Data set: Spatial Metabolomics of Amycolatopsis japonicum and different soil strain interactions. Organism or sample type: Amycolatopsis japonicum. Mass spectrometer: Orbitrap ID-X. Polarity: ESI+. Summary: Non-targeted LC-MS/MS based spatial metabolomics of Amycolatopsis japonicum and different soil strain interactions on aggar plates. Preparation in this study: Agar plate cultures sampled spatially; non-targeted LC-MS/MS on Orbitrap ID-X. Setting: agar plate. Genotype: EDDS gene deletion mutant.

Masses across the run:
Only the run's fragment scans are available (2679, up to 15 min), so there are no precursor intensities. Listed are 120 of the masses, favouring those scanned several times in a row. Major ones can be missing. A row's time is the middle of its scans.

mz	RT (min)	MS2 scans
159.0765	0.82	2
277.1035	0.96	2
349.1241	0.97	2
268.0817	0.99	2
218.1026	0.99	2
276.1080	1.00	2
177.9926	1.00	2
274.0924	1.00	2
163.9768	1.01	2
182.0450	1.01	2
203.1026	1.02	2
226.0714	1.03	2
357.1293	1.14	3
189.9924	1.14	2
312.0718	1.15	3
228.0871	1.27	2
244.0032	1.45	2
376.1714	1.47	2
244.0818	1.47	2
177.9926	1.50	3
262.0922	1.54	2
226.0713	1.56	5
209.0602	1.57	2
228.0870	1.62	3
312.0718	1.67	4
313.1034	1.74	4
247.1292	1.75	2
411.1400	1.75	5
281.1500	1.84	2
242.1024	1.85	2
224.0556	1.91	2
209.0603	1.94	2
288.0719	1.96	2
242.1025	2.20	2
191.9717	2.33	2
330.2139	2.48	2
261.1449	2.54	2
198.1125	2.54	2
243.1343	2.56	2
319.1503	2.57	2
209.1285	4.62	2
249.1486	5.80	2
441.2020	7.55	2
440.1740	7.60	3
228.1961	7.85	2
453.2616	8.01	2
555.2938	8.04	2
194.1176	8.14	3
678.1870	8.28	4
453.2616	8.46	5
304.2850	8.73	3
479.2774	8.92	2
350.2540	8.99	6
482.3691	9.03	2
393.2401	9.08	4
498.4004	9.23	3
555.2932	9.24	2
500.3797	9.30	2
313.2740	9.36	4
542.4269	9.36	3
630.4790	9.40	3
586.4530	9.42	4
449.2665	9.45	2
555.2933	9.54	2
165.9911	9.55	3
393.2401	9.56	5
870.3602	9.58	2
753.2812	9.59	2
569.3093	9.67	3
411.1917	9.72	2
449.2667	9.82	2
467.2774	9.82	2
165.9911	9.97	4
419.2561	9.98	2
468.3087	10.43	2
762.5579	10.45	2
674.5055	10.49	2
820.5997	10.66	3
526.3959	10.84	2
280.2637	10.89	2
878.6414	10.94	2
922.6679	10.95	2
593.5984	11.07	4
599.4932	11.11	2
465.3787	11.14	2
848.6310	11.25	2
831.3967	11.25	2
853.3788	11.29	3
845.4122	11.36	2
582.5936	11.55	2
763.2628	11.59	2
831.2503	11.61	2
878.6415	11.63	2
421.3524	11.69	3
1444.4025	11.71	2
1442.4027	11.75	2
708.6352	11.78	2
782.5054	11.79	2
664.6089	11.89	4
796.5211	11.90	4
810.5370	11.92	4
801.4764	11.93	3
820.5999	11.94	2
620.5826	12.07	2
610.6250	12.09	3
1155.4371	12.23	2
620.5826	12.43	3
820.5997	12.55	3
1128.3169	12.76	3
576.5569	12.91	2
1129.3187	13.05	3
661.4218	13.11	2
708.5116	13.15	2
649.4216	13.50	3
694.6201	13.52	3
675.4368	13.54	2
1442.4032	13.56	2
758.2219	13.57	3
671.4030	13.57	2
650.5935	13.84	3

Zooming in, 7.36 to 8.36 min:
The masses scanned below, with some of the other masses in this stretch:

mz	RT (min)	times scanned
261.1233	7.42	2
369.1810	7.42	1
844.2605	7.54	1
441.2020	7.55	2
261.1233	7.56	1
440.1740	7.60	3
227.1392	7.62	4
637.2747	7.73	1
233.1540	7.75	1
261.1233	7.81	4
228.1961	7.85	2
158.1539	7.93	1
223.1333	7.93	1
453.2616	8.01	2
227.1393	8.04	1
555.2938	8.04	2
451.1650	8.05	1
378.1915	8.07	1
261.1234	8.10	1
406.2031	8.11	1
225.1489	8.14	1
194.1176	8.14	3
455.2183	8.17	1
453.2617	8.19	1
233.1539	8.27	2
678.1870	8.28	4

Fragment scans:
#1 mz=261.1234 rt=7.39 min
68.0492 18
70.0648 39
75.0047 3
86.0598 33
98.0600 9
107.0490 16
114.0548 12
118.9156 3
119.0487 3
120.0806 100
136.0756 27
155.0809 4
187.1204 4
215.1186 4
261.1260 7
Ion formula C14H17N2O3+; adduct and structure open. Estimated probability 1.00. Likely class: Carboxylic acids and derivatives.

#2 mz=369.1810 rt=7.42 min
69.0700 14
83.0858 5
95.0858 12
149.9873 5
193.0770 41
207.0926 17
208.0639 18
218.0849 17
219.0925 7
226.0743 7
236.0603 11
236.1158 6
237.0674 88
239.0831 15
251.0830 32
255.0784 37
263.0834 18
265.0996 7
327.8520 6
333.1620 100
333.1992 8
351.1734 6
By mass alone: 95.0858 C7H11+, 83.0858 C6H11+, 69.0700 C5H9+. No confident formula. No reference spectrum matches.

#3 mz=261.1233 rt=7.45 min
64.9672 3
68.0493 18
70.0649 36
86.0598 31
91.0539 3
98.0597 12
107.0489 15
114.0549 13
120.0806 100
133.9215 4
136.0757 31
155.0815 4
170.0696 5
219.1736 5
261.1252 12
Ion formula C14H17N2O3+; adduct and structure open. Estimated probability 1.00. Likely class: Carboxylic acids and derivatives.

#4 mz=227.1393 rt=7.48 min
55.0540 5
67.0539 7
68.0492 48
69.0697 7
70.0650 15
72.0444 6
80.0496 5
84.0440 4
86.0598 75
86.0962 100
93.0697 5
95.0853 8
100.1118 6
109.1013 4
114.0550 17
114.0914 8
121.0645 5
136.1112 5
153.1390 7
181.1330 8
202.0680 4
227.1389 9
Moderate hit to cyclo(L-Leu-L-4-Hyp), C(C)(C)CC1NC(=O)C2CC(O)CN2C1=O; C11H18N2O3 as [M+H]+. The formula is firmer than the structure. (Carboxylic acids and derivatives)

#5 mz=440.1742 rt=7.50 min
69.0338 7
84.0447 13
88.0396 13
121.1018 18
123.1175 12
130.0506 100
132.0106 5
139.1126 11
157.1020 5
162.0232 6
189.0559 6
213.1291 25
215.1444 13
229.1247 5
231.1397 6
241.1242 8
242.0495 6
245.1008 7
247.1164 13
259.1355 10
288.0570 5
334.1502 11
C21H30NO7S+; most likely C21H29NO7S as [M+H]+. No structure assigned. Estimated probability 0.92. Likely class: Carboxylic acids and derivatives. Another ion of the same compound would help confirm this.

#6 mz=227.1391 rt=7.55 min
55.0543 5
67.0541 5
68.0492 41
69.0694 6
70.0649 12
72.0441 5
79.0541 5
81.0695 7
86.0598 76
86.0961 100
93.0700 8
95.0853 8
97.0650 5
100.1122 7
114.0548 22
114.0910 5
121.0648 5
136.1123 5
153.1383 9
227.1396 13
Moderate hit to cyclo(L-Leu-L-4-Hyp), CC(C)CC1NC(=O)C2CC(O)CN2C1=O; C11H18N2O3 as [M+H]+. The formula is firmer than the structure. Compound class: Organic acids and derivatives > Carboxylic acids and derivatives.

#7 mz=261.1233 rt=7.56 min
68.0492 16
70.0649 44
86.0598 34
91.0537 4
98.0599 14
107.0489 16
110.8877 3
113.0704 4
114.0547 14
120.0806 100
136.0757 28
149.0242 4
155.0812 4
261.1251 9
Ion formula C14H17N2O3+; adduct and structure open. Estimated probability 1.00. Likely class: Carboxylic acids and derivatives.

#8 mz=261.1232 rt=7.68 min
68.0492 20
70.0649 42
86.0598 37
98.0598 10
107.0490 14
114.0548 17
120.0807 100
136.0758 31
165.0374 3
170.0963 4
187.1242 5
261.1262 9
Ion formula C14H17N2O3+; adduct and structure open. Estimated probability 1.00. Likely class: Carboxylic acids and derivatives.

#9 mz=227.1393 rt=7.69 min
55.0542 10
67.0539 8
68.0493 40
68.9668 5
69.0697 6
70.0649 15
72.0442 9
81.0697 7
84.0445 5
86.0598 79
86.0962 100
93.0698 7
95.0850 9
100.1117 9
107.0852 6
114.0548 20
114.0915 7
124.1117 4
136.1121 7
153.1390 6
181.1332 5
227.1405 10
Formula C11H18N2O3, ion [M+H]+. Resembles cyclo(L-Leu-L-4-Hyp) (CC(C)CC1NC(=O)C2CC(O)CN2C1=O) but not peak for peak; possibly an isomer. (Organic acids and derivatives / Carboxylic acids and derivatives)

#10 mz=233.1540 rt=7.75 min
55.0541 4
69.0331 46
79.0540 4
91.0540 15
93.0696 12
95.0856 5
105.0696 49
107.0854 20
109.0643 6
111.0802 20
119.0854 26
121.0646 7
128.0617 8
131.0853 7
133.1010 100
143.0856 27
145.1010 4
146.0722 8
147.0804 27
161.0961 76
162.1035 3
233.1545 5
Ion formula C15H21O2+; adduct and structure open. Estimated probability 1.00.

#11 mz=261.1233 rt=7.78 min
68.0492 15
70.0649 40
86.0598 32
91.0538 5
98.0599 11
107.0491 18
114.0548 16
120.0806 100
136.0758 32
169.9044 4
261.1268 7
C14H17N2O3+; most likely C14H16N2O3 as [M+H]+. No structure assigned. Estimated probability 0.94. Likely class: Carboxylic acids and derivatives.

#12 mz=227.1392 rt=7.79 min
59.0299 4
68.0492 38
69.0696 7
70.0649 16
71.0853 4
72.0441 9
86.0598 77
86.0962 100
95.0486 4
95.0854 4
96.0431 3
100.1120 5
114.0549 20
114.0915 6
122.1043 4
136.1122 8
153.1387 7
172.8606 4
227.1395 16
C11H18N2O3, [M+H]+: cyclo(L-Leu-L-4-Hyp) or an isomer (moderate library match). CC(C)CC1NC(=O)C2CC(O)CN2C1=O. (Carboxylic acids and derivatives)

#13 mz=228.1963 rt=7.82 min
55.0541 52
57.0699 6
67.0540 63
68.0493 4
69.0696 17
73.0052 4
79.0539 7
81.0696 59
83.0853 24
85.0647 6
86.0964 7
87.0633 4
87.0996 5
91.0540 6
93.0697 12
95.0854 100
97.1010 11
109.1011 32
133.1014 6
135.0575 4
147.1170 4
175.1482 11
Ion formula C13H26NO2+; adduct and structure open. Estimated probability 1.00.

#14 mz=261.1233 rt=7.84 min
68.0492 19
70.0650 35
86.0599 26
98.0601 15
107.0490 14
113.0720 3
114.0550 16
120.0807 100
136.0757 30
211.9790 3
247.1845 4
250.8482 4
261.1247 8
Ion formula C14H17N2O3+; adduct and structure open. Estimated probability 1.00. Likely class: Carboxylic acids and derivatives.

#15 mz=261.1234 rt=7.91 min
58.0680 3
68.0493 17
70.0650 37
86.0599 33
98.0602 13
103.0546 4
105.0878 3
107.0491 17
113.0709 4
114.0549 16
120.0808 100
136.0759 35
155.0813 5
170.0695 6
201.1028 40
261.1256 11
C14H17N2O3+; most likely C14H16N2O3 as [M+H]+. No structure assigned. Estimated probability 0.93. Likely class: Carboxylic acids and derivatives.

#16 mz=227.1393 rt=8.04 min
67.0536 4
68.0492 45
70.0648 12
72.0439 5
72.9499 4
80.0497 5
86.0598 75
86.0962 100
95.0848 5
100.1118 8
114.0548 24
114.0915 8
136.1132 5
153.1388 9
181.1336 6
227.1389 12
C11H18N2O3, [M+H]+: cyclo(L-Leu-L-4-Hyp) or an isomer (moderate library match). C1(CC(C)C)NC(=O)C2CC(O)CN2C1=O. Compound class: Organic acids and derivatives / Carboxylic acids and derivatives.

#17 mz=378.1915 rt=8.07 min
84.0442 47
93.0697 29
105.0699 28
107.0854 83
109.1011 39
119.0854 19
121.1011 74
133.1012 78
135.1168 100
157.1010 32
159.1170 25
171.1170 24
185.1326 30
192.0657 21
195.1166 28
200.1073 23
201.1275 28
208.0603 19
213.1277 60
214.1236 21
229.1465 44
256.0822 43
Ion formula C20H28NO6+; adduct and structure open. Estimated probability 1.00.

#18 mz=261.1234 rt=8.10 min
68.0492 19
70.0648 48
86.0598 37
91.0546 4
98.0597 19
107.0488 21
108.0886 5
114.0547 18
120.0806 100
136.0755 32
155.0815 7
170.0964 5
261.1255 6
Ion formula C14H17N2O3+; adduct and structure open. Estimated probability 1.00. Likely class: Carboxylic acids and derivatives.

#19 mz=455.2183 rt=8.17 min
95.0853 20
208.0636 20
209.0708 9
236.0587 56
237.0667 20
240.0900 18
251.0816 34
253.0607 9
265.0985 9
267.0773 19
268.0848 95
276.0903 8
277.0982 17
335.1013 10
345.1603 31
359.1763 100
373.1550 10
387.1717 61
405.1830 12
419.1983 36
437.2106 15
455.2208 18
Ion formula C25H31N2O6+; adduct and structure open.

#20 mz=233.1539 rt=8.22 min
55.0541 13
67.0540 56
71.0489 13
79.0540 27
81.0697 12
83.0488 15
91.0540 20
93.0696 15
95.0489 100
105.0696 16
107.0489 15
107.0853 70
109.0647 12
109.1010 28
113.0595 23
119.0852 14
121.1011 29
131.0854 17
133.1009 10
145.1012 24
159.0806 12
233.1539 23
Ion formula C15H21O2+; adduct and structure open. Estimated probability 1.00.

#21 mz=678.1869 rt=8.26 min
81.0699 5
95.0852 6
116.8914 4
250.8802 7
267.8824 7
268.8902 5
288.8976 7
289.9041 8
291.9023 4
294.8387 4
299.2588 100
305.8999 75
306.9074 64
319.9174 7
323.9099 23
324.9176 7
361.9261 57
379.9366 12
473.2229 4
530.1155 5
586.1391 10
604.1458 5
By mass alone: 95.0852 C7H11+, 81.0699 C6H9+. No confident formula. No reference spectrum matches.

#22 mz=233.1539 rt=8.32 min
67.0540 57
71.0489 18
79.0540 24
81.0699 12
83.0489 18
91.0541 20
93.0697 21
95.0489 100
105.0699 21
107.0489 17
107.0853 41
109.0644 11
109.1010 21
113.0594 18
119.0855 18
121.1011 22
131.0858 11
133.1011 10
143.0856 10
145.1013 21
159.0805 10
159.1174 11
Ion formula C15H21O2+; adduct and structure open. Estimated probability 1.00.

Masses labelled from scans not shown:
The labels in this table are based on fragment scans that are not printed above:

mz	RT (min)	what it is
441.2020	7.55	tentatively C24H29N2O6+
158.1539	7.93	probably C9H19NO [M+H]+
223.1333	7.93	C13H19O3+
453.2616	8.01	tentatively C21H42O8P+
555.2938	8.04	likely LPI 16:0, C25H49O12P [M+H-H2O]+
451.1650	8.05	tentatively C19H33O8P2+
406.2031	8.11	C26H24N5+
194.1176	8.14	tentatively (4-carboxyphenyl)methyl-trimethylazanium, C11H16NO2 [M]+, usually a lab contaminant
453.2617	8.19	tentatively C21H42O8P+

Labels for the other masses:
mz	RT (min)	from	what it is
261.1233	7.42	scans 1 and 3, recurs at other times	C14H17N2O3+ (perhaps background, or a peak's tail)
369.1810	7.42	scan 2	unlabelled
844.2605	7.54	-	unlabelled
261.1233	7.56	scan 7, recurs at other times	C14H17N2O3+ (perhaps background, or a peak's tail)
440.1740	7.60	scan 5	probably C21H29NO7S [M+H]+
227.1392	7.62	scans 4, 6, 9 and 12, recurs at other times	tentatively cyclo(L-Leu-L-4-Hyp) or an isomer, C11H18N2O3 [M+H]+ (perhaps background, or a peak's tail)
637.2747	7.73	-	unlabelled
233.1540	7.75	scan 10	C15H21O2+
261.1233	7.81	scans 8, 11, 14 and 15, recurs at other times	probably C14H16N2O3 [M+H]+ (perhaps background, or a peak's tail)
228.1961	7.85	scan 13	C13H26NO2+
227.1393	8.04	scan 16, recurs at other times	tentatively cyclo(L-Leu-L-4-Hyp) or an isomer, C11H18N2O3 [M+H]+ (perhaps background, or a peak's tail)
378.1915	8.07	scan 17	C20H28NO6+
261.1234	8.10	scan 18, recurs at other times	C14H17N2O3+ (perhaps background, or a peak's tail)
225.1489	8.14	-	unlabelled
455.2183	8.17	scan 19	probably C25H31N2O6+
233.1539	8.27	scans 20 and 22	C15H21O2+
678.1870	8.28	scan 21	unlabelled